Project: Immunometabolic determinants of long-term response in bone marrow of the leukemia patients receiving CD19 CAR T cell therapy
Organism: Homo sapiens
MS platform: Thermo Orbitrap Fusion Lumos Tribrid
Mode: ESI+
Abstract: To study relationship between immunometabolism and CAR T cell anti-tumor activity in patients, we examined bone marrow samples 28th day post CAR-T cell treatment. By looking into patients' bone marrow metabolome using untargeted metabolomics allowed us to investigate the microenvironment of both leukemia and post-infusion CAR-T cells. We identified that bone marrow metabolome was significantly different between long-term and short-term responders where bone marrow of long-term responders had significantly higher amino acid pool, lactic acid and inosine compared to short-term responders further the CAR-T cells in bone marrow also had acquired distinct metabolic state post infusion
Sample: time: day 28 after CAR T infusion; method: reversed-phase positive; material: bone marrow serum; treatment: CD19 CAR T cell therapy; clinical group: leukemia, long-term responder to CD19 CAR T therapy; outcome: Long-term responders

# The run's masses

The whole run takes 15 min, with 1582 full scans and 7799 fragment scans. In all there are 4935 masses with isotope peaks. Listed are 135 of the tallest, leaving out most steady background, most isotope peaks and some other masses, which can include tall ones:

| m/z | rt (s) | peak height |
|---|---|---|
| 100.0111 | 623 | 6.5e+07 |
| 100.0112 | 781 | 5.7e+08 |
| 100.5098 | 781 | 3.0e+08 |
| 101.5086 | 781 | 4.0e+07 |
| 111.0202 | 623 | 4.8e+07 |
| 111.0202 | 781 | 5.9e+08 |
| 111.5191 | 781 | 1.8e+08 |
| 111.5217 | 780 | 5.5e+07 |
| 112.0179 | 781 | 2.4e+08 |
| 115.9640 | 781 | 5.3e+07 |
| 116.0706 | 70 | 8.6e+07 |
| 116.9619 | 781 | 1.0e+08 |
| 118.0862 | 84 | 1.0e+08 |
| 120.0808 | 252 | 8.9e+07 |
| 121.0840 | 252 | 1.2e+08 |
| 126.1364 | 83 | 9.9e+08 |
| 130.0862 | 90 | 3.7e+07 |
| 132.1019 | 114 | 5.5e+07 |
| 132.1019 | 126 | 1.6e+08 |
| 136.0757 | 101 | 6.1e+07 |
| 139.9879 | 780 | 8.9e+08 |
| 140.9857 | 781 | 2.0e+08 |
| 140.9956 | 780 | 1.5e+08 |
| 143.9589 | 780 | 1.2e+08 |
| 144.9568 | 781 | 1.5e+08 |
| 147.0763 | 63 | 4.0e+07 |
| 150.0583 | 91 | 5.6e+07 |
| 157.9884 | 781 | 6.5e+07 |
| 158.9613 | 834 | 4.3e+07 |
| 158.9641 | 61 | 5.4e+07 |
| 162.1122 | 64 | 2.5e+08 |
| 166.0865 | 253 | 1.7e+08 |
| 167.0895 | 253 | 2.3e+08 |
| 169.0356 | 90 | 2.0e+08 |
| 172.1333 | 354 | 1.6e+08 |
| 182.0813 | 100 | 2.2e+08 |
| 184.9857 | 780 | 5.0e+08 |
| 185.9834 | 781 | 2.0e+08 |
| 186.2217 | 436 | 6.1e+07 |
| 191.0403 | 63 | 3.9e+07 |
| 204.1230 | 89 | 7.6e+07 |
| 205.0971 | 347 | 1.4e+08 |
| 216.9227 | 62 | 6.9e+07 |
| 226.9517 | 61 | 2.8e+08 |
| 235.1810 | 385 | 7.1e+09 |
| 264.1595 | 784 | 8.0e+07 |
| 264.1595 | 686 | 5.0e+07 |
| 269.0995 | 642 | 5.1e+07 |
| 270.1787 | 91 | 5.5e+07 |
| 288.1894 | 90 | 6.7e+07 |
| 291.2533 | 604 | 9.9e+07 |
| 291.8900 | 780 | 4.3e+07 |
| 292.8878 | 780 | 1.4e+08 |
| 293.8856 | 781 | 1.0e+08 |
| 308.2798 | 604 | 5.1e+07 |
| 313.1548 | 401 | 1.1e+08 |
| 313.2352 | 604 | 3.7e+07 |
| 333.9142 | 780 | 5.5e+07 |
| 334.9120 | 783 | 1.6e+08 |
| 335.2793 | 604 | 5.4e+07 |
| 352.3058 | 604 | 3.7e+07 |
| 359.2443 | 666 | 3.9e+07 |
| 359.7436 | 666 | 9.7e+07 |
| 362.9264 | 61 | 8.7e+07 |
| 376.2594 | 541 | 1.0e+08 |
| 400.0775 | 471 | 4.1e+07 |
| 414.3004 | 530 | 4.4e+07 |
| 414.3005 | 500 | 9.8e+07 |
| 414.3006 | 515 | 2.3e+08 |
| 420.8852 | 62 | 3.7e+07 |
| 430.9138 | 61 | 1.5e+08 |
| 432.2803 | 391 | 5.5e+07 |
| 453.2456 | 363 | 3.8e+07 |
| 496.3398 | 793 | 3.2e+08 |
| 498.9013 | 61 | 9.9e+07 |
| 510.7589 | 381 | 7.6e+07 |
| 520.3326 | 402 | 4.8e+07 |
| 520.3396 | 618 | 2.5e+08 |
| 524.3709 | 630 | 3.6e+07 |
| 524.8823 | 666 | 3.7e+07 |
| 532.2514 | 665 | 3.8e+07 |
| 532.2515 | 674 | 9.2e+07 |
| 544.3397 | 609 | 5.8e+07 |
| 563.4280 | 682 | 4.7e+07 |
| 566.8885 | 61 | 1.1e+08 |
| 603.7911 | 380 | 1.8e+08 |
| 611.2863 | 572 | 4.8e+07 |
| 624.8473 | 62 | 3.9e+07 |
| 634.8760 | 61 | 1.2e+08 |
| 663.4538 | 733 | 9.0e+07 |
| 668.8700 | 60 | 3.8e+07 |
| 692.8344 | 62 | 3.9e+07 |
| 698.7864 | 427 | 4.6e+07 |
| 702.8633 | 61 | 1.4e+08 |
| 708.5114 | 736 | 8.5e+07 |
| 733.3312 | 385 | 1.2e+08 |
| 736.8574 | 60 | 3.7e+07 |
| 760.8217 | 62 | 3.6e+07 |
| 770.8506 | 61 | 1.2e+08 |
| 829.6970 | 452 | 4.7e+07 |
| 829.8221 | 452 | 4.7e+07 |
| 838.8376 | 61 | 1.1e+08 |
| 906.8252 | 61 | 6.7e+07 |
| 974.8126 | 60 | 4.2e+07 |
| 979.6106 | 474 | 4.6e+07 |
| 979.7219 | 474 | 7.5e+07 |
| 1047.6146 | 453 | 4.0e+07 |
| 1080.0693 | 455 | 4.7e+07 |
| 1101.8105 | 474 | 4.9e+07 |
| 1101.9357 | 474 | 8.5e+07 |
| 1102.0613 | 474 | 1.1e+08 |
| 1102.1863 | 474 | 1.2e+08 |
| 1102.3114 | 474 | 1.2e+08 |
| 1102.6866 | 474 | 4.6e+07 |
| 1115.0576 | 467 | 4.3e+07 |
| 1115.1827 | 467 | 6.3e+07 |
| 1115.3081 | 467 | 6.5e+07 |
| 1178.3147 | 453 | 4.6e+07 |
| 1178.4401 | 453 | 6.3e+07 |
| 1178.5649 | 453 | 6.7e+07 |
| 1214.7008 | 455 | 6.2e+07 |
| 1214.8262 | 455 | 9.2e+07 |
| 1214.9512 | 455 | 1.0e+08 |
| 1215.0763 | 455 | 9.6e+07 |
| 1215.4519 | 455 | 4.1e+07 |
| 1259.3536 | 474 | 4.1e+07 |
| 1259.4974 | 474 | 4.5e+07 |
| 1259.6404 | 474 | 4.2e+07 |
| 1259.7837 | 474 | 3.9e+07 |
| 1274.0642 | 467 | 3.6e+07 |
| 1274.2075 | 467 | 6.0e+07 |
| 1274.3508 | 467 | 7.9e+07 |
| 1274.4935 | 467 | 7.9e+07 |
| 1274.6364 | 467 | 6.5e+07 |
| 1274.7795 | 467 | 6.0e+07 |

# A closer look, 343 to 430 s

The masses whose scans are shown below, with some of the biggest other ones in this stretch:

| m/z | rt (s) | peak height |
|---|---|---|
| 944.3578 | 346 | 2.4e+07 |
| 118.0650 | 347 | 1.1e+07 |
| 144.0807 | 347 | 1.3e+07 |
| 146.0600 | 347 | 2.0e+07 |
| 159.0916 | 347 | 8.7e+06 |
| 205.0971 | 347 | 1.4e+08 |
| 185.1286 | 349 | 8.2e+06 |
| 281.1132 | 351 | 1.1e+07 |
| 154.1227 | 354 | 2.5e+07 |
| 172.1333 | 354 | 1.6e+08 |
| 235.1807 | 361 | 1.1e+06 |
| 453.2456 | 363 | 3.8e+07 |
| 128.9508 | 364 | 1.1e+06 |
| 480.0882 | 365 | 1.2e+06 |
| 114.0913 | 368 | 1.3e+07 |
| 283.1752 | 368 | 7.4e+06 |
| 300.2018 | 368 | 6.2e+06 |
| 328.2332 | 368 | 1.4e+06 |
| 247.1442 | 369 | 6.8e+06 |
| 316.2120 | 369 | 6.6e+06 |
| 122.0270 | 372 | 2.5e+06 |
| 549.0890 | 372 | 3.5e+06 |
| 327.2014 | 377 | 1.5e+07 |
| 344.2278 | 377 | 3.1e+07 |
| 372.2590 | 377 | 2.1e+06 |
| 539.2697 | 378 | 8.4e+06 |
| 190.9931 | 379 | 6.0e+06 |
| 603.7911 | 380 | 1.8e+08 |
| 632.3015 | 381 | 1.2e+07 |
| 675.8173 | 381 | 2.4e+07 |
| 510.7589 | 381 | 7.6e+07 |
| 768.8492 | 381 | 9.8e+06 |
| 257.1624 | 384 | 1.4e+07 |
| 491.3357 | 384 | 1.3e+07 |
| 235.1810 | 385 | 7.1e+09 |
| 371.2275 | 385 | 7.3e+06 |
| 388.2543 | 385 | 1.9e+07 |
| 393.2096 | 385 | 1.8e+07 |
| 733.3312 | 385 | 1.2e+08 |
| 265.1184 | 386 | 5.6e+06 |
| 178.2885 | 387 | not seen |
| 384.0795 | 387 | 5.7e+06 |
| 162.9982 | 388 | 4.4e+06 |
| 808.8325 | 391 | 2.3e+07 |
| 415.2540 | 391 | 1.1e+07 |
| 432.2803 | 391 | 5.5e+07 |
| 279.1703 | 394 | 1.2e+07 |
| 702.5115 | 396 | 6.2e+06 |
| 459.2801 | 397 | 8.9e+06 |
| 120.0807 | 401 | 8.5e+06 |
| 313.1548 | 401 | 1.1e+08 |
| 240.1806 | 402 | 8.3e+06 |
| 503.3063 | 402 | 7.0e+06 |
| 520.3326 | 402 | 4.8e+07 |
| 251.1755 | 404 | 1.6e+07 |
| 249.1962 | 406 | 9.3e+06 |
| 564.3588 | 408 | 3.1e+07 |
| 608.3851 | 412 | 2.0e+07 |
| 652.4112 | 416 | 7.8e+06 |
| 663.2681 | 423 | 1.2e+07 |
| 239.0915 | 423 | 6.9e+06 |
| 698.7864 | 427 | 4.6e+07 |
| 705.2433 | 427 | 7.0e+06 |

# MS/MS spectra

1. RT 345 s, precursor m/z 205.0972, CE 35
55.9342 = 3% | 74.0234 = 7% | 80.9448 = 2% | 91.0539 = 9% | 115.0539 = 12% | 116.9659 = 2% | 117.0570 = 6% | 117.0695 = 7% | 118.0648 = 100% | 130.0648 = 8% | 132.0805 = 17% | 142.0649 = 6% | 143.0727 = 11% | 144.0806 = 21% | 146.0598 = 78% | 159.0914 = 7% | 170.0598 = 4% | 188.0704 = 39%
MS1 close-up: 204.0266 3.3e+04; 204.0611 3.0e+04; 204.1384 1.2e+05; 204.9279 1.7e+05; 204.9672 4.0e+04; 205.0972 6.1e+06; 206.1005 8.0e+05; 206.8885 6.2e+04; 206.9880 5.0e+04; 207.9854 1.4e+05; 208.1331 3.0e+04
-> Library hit: Tryptophan; C11H12N2O2; [M+H]+; NC(Cc1c[nH]c2ccccc12)C(=O)O. Belongs to Organoheterocyclic compounds > Indoles and derivatives.
Peak formulas, by exact mass: 74.0234 C2H4NO2+; 91.0539 C7H7+; 115.0539 C9H7+ (loss of C2H6N2O2); 117.0695 C9H9+ (loss of C2H4N2O2); 118.0648 C8H8N+ from *c1c[nH]c2ccccc12; 130.0648 C9H8N+ indolylmethyl (quinolinium); 132.0805 C9H10N+ from *Cc1c[nH]c2ccccc12; 142.0649 C10H8N+ (loss of CH5NO2); 143.0727 C10H9N+•; 144.0806 C10H10N+ (loss of CH3NO2); 146.0598 C9H8NO+ (loss of C2H5NO); 159.0914 C10H11N2+ tryptophan immonium; 170.0598 C11H8NO+ (loss of H2O + NH3); 188.0704 C11H10NO2+ (loss of NH3)

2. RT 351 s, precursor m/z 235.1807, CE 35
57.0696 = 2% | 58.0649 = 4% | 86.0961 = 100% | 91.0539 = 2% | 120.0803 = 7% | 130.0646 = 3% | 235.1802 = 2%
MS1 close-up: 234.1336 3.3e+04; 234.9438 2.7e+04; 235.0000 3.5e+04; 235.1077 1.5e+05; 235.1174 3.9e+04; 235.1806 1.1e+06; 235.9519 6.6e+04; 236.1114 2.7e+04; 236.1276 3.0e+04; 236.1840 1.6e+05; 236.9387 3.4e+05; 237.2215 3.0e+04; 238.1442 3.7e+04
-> Likely formula C14H22N2O ([M+H]+, ion C14H23N2O+). Estimated probability 0.99.
Peak formulas, by exact mass: 86.0961 C5H12N+; 120.0803 C8H10N+; 235.1802 C14H23N2O+ (precursor)

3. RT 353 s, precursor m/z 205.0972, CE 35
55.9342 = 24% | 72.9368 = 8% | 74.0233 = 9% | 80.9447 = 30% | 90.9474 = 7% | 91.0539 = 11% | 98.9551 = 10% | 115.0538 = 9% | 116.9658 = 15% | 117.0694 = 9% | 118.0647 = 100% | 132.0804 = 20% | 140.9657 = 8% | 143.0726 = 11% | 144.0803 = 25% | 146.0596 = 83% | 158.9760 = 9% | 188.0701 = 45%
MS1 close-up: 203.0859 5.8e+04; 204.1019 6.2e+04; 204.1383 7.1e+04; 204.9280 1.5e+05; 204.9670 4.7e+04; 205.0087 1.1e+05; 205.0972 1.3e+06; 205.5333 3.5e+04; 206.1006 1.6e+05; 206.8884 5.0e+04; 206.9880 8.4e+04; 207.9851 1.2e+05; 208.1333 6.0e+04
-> Likely formula C11H12N2O2 ([M+H]+, ion C11H13N2O2+). Estimated probability 0.77. Class: Indoles and derivatives.
Peak formulas, by exact mass: 74.0233 C2H4NO2+; 91.0539 C7H7+; 115.0538 C9H7+ (loss of C2H6N2O2); 117.0694 C9H9+ (loss of C2H4N2O2); 118.0647 C8H8N+ (loss of C3H5NO2); 132.0804 C9H10N+ (loss of C2H3NO2); 143.0726 C10H9N+•; 144.0803 C10H10N+ (loss of CH3NO2); 146.0596 C9H8NO+ (loss of C2H5NO); 188.0701 C11H10NO2+ (loss of NH3)
Chance of each structure for C11H12N2O2 [M+H]+: Tryptophan, NC(Cc1c[nH]c2ccccc12)C(=O)O 0.38; not listed 0.62

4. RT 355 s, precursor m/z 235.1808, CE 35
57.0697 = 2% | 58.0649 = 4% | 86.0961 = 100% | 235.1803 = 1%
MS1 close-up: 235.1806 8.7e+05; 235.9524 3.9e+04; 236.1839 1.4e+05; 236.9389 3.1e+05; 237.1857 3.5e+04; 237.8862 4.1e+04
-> Likely formula C14H22N2O ([M+H]+, ion C14H23N2O+). Estimated probability 0.99.
Peak formulas, by exact mass: 86.0961 C5H12N+; 235.1803 C14H23N2O+ (precursor)

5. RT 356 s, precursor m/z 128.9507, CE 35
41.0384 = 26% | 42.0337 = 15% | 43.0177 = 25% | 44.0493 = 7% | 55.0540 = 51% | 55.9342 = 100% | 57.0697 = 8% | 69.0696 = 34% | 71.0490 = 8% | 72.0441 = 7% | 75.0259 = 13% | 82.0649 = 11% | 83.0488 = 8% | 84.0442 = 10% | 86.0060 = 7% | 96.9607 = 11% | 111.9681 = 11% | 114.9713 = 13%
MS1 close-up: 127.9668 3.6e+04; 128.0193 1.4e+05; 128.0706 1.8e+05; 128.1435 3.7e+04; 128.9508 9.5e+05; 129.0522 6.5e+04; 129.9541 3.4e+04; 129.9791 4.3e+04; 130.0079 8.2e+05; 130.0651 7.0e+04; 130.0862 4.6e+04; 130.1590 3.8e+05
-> Tentative composition C2H3Cl2O2+. This spectrum alone may not be enough to confirm it. Much of the strong signal is not assigned to this ion.

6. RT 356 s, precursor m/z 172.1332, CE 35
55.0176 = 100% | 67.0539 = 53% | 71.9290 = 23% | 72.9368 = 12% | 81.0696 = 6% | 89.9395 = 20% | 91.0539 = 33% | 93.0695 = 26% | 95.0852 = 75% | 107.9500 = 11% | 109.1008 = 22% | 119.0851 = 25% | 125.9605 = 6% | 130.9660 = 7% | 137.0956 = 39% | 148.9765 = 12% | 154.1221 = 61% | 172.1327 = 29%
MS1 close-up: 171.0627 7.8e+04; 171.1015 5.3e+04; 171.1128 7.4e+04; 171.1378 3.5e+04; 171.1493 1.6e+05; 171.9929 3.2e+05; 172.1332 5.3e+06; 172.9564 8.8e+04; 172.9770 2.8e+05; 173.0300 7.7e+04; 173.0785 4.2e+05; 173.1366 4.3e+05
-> Neutral formula C9H17NO2 ([M+H]+); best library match gabapentin, SMILES NCC1(CC(=O)O)CCCCC1.
Peak formulas, by exact mass: 55.0176 C3H3O+; 67.0539 C5H7+; 81.0696 C6H9+ (loss of C3H9NO2); 91.0539 C7H7+; 93.0695 C7H9+; 95.0852 C7H11+ (loss of C2H7NO2); 109.1008 C8H13+ (loss of CH5NO2); 119.0851 C9H11+ (loss of 2 H2O + NH3); 137.0956 C9H13O+ (loss of H2O + NH3); 154.1221 C9H16NO+ (loss of H2O); 172.1327 C9H18NO2+ (precursor)

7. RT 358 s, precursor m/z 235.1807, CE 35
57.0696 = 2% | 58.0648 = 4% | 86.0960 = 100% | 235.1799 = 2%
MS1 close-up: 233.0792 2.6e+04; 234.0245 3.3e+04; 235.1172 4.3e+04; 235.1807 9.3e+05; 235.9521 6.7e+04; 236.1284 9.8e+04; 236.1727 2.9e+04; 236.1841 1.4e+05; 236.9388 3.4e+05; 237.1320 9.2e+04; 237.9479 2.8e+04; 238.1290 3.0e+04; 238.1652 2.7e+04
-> Likely formula C14H22N2O ([M+H]+, ion C14H23N2O+). Estimated probability 0.99.
Peak formulas, by exact mass: 86.0960 C5H12N+; 235.1799 C14H23N2O+ (precursor)

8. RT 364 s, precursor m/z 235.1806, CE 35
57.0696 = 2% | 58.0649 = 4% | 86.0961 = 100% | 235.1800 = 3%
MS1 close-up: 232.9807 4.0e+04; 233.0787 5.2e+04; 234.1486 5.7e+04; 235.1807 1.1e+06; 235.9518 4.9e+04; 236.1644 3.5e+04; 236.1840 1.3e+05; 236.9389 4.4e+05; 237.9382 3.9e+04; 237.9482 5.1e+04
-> Likely formula C14H22N2O ([M+H]+, ion C14H23N2O+). Estimated probability 0.99.
Peak formulas, by exact mass: 86.0961 C5H12N+; 235.1800 C14H23N2O+ (precursor)

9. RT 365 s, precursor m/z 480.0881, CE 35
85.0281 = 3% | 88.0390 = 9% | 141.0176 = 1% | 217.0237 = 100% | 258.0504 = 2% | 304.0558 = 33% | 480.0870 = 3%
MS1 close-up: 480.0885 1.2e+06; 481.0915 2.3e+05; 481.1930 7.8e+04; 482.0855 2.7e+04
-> Neutral losses: C6H8O6 to 304.0558. Small ions: 88.0390 C3H6NO2+. Ranked ion formulas (unconfirmed): C19H18N3O12+, score 0.19.

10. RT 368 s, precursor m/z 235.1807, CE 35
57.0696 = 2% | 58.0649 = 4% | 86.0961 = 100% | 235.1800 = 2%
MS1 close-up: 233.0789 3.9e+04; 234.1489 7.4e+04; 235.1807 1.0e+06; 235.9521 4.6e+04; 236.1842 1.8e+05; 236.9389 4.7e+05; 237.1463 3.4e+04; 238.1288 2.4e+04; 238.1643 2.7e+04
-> Likely formula C14H22N2O ([M+H]+, ion C14H23N2O+). Estimated probability 0.99.
Peak formulas, by exact mass: 86.0961 C5H12N+; 235.1800 C14H23N2O+ (precursor)

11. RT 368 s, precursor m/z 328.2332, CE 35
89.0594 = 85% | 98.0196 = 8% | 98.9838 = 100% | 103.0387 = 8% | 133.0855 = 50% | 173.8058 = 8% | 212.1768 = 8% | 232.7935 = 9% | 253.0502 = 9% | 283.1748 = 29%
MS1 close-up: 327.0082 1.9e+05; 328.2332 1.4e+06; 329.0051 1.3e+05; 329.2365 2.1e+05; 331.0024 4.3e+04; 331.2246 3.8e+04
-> Tentative composition C14H34NO7+. Estimated probability 0.67.
Peak formulas, by exact mass: 89.0594 C4H9O2+; 103.0387 C4H7O3+; 133.0855 C6H13O3+; 283.1748 C12H27O7+ (loss of C2H7N)
Chance of each structure for C14H30O7 [M+NH4]+: CCOCCOCCOCCOCCOCCOCCO 0.51; not listed 0.49

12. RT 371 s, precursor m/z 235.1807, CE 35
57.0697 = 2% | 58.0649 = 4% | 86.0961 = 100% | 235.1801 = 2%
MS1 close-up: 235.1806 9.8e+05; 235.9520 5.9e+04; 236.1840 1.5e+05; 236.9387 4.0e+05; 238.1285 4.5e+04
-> Likely formula C14H22N2O ([M+H]+, ion C14H23N2O+). Estimated probability 0.99.
Peak formulas, by exact mass: 86.0961 C5H12N+; 235.1801 C14H23N2O+ (precursor)

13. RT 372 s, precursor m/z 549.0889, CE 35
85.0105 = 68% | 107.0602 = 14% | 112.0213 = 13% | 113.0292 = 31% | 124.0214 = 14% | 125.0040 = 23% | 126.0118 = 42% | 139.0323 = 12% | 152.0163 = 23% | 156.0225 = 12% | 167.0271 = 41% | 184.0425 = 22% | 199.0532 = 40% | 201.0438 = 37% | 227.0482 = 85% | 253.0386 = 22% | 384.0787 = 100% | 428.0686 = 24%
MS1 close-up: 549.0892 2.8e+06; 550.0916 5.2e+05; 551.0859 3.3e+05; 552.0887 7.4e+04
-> Small ions: 107.0602 C6H7N2+.

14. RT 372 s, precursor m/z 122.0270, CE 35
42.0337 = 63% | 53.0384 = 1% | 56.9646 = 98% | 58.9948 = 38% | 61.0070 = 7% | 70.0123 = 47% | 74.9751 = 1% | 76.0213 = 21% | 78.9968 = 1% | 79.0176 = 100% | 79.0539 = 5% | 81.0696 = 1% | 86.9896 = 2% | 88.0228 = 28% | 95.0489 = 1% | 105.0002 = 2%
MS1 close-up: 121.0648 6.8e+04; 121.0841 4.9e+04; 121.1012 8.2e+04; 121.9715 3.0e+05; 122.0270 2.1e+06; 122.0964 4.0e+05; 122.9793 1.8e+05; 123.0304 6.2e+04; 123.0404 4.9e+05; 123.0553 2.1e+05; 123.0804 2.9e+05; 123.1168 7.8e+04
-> Tentative composition C3H8NO2S+. This spectrum alone may not be enough to confirm it. Much of the strong signal is not assigned to this ion.

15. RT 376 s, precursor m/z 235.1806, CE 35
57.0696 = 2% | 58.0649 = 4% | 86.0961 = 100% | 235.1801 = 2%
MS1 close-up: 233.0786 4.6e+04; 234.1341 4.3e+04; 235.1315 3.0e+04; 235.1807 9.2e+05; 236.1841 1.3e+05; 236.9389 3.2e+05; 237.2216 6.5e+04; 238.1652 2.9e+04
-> Likely formula C14H22N2O ([M+H]+, ion C14H23N2O+). Estimated probability 0.99.
Peak formulas, by exact mass: 58.0649 C3H8N+; 86.0961 C5H12N+; 235.1801 C14H23N2O+ (precursor)

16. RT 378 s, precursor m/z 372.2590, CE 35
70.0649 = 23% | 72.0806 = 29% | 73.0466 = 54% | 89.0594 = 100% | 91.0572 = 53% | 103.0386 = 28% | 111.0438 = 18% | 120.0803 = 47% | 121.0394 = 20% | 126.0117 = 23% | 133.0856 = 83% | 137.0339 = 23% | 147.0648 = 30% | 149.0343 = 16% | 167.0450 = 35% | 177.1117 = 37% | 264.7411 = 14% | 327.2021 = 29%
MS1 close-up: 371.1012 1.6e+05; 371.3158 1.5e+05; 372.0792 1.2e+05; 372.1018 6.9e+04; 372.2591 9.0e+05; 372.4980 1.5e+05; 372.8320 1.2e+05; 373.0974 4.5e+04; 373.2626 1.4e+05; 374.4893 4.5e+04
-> Small ions: 147.0648 C6H11O4+, 133.0856 C6H13O3+, 120.0803 C8H10N+, 111.0438 C6H7O2+, 103.0386 C4H7O3+, 89.0594 C4H9O2+, 72.0806 C4H10N+, 70.0649 C4H8N+.

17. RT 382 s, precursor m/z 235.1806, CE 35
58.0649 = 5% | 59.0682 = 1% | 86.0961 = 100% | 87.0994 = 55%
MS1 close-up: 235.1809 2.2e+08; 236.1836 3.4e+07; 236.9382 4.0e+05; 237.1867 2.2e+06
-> Likely formula C14H22N2O ([M+H]+, ion C14H23N2O+). Estimated probability 0.99. Class: Benzene and substituted derivatives.
Peak formulas, by exact mass: 58.0649 C3H8N+; 86.0961 C5H12N+

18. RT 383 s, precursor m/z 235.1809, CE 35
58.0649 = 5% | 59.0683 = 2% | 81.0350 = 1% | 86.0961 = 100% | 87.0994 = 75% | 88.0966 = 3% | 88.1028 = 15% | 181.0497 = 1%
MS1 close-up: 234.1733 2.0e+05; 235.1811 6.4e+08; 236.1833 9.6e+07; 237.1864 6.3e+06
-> Likely formula C14H22N2O ([M+H]+, ion C14H23N2O+). Estimated probability 0.99. Class: Benzene and substituted derivatives.
Peak formulas, by exact mass: 58.0649 C3H8N+; 86.0961 C5H12N+

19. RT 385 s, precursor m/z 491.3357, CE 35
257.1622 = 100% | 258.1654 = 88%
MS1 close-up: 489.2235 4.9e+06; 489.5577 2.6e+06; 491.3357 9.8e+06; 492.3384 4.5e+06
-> Appears at about the same time as scan 15, and together they fit one molecule, C14H22N2O, as [M+H]+ there and [2M+Na]+ here. So this ion is probably C28H44N4NaO2+.
Peak formulas, by exact mass: 257.1622 C14H22N2NaO+

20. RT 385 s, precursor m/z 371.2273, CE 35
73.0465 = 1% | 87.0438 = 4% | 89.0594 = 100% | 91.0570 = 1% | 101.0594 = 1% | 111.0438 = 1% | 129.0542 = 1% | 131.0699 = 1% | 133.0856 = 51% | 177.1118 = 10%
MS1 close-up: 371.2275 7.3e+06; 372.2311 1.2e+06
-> [M+H]+ of C16H34O9: Octaethylene glycol, OCCOCCOCCOCCOCCOCCOCCOCCO, or an isomer much like it. Estimated probability 0.93. Class: Organooxygen compounds.
Peak formulas, by exact mass: 89.0594 C4H9O2+; 133.0856 C6H13O3+; 177.1118 C8H17O4+
Chance of each structure for C16H34O9 [M+H]+: Octaethylene glycol, OCCOCCOCCOCCOCCOCCOCCOCCO 0.46; not listed 0.54

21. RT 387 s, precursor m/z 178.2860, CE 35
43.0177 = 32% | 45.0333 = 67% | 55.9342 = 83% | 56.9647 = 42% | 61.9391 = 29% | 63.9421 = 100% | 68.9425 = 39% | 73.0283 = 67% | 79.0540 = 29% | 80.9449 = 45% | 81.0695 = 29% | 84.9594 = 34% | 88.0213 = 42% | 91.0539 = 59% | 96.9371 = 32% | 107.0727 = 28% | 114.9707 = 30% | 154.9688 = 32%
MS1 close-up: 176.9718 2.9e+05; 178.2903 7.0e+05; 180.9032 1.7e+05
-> Not annotated.

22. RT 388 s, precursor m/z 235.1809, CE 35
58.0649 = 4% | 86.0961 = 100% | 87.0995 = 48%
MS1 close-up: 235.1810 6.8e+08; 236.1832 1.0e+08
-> Likely formula C14H22N2O ([M+H]+, ion C14H23N2O+). Estimated probability 0.99. Class: Benzene and substituted derivatives.
Peak formulas, by exact mass: 86.0961 C5H12N+

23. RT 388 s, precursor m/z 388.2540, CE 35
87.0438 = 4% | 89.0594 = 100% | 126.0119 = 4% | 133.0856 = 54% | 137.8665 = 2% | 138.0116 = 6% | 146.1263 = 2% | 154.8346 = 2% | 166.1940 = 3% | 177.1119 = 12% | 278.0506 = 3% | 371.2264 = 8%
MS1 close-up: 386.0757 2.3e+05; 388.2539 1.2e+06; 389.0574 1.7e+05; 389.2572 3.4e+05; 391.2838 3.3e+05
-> Comes out with scan 20, and together they fit one molecule, C16H34O9, as [M+H]+ there and [M+NH4]+ here. [M+NH4]+ of C16H34O9: Octaethylene glycol, OCCOCCOCCOCCOCCOCCOCCOCCO, or an isomer much like it. Estimated probability 0.92. Class: Organooxygen compounds.
Peak formulas, by exact mass: 89.0594 C4H9O2+; 133.0856 C6H13O3+; 177.1119 C8H17O4+; 371.2264 C16H35O9+ (loss of NH3)
Chance of each structure for C16H34O9 [M+NH4]+: Octaethylene glycol, OCCOCCOCCOCCOCCOCCOCCOCCO 0.45; not listed 0.55

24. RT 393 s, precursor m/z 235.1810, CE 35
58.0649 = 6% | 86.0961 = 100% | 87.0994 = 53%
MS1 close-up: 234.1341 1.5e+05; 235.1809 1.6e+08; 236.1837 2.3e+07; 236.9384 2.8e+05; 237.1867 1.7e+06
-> Likely formula C14H22N2O ([M+H]+, ion C14H23N2O+). Estimated probability 0.99. Class: Benzene and substituted derivatives.
Peak formulas, by exact mass: 58.0649 C3H8N+; 86.0961 C5H12N+

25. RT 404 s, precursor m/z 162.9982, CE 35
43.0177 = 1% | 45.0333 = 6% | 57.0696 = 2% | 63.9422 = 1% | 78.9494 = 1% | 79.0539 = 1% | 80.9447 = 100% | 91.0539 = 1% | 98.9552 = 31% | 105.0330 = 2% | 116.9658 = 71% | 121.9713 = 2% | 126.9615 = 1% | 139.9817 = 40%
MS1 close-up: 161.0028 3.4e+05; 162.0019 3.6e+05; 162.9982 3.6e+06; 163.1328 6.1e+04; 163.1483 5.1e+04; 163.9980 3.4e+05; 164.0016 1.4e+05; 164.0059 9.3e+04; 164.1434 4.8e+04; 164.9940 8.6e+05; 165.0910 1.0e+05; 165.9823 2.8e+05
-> Likely inorganic or metal-containing ion. Estimated probability 0.80.

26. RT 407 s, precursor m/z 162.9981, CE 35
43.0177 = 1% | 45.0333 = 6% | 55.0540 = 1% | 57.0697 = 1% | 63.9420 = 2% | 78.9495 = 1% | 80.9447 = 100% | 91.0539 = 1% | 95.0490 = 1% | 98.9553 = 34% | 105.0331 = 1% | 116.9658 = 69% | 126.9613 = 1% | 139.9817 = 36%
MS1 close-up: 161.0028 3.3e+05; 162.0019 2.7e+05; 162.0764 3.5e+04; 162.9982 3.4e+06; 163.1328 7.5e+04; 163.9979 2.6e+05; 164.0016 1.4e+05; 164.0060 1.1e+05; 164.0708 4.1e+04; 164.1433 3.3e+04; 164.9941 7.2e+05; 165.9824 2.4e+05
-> Likely inorganic or metal-containing ion. Estimated probability 0.80.

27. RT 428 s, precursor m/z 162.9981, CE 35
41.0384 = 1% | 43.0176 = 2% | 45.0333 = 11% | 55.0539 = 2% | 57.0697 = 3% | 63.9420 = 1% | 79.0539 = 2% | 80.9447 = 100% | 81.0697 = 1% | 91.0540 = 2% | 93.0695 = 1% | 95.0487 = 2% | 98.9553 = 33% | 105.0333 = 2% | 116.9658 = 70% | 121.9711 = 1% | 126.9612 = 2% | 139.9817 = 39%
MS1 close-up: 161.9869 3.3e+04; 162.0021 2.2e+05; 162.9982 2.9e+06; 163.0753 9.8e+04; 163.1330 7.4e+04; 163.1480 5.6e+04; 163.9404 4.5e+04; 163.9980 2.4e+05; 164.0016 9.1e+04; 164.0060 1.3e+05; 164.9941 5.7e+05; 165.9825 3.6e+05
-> Likely inorganic or metal-containing ion. Estimated probability 0.80.

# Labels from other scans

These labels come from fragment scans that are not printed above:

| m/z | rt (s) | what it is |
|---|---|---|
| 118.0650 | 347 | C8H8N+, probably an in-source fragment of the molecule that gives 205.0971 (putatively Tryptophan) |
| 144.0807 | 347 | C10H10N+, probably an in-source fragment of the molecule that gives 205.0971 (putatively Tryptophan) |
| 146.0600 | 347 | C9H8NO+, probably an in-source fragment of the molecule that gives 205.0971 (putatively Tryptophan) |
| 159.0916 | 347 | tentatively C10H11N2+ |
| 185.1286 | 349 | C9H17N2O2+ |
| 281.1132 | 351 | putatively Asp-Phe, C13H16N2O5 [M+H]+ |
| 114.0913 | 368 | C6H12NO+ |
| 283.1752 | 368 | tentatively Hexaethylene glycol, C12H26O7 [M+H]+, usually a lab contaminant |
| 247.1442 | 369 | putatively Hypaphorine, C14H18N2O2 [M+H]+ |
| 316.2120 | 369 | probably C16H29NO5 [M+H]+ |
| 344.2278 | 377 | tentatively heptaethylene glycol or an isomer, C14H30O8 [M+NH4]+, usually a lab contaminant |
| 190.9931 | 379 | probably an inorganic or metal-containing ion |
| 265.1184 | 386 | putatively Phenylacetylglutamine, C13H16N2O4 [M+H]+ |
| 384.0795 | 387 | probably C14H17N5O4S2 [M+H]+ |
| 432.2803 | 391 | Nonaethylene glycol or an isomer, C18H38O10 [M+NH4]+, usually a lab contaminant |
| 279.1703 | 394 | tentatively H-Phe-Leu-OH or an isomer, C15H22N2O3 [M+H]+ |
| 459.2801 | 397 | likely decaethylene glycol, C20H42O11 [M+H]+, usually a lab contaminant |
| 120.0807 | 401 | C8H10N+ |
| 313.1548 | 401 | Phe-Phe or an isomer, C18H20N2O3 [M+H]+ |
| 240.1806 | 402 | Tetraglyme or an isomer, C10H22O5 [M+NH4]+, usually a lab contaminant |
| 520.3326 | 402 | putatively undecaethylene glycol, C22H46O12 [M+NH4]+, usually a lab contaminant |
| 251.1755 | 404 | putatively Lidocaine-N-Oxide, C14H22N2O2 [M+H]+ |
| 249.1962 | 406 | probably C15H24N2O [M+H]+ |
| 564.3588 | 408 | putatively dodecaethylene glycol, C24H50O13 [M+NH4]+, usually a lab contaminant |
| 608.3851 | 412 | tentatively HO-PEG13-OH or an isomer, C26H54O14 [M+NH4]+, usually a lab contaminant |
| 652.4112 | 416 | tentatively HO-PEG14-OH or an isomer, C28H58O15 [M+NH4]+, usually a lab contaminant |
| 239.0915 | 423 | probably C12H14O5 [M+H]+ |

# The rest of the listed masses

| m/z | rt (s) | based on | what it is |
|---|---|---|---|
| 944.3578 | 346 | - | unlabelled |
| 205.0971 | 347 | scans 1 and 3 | putatively Tryptophan, C11H12N2O2 [M+H]+ |
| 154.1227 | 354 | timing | probably [M+H-H2O]+ of the molecule that gives 172.1333 (putatively gabapentin) |
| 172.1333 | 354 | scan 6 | putatively gabapentin, C9H17NO2 [M+H]+ |
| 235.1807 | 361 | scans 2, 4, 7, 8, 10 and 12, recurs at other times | probably C14H22N2O [M+H]+ (perhaps background, or a peak's tail) |
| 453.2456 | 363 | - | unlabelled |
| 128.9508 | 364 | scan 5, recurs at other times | tentatively C2H3Cl2O2+ (the spectrum may be mixed) (perhaps background, or a peak's tail) |
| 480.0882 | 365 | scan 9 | unlabelled |
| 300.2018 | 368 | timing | probably [M+NH4]+ of the molecule that gives 283.1752 (tentatively Hexaethylene glycol), usually a lab contaminant |
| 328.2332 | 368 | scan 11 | tentatively C14H34NO7+ |
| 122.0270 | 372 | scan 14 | tentatively C3H8NO2S+ (the spectrum may be mixed) |
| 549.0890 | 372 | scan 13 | unlabelled |
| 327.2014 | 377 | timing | probably [M+H]+ of the molecule that gives 344.2278 (tentatively heptaethylene glycol or an isomer), usually a lab contaminant |
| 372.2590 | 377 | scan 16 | unlabelled |
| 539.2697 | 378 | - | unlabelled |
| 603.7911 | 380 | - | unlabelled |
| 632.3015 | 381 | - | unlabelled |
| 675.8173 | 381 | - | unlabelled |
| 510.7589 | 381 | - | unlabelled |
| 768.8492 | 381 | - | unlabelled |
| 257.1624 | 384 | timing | probably [M+Na]+ of the molecule that gives 235.1810 (C14H22N2O) |
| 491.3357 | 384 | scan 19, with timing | probably [2M+Na]+ of the molecule that gives 235.1810 (C14H22N2O) |
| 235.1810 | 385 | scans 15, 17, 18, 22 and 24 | probably C14H22N2O [M+H]+ |
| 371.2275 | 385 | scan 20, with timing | probably [M+H]+ of the molecule that gives 388.2543 (Octaethylene glycol or an isomer), usually a lab contaminant |
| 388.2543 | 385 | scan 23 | Octaethylene glycol or an isomer, C16H34O9 [M+NH4]+, usually a lab contaminant |
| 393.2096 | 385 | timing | probably [M+Na]+ of the molecule that gives 388.2543 (Octaethylene glycol or an isomer), usually a lab contaminant |
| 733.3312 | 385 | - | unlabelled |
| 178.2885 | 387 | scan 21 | unlabelled |
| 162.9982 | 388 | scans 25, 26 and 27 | probably an inorganic or metal-containing ion |
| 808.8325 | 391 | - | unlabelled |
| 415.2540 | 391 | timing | probably [M+H]+ of the molecule that gives 432.2803 (Nonaethylene glycol or an isomer), usually a lab contaminant |
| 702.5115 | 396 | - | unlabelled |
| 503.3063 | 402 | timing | probably [M+H]+ of the molecule that gives 520.3326 (putatively undecaethylene glycol), usually a lab contaminant |
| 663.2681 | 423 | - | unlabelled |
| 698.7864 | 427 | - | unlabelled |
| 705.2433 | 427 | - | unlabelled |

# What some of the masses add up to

- At 347 s, 4 masses probably come from one molecule, putatively Tryptophan (C11H12N2O2): 205.0971 [M+H]+, 118.0650 fragment, 144.0807 fragment and 146.0600 fragment.
- At 354 s, 2 masses probably come from one molecule, putatively gabapentin (C9H17NO2): 172.1333 [M+H]+ and 154.1227 [M+H-H2O]+.
- At 368 s, 2 masses probably come from one molecule, tentatively Hexaethylene glycol (C12H26O7), usually a lab contaminant: 283.1752 [M+H]+ and 300.2018 [M+NH4]+.
- At 377 s, 2 masses probably come from one molecule, tentatively heptaethylene glycol or an isomer (C14H30O8), usually a lab contaminant: 344.2278 [M+NH4]+ and 327.2014 [M+H]+.
- At 385 s, 3 masses probably come from one molecule, Octaethylene glycol or an isomer (C16H34O9), usually a lab contaminant: 388.2543 [M+NH4]+, 371.2275 [M+H]+ and 393.2096 [M+Na]+.
- At 385 s, 3 masses probably come from one molecule, C14H22N2O: 235.1810 [M+H]+, 257.1624 [M+Na]+ and 491.3357 [2M+Na]+.
- At 391 s, 2 masses probably come from one molecule, Nonaethylene glycol or an isomer (C18H38O10), usually a lab contaminant: 432.2803 [M+NH4]+ and 415.2540 [M+H]+.
- At 402 s, 2 masses probably come from one molecule, putatively undecaethylene glycol (C22H46O12), usually a lab contaminant: 520.3326 [M+NH4]+ and 503.3063 [M+H]+.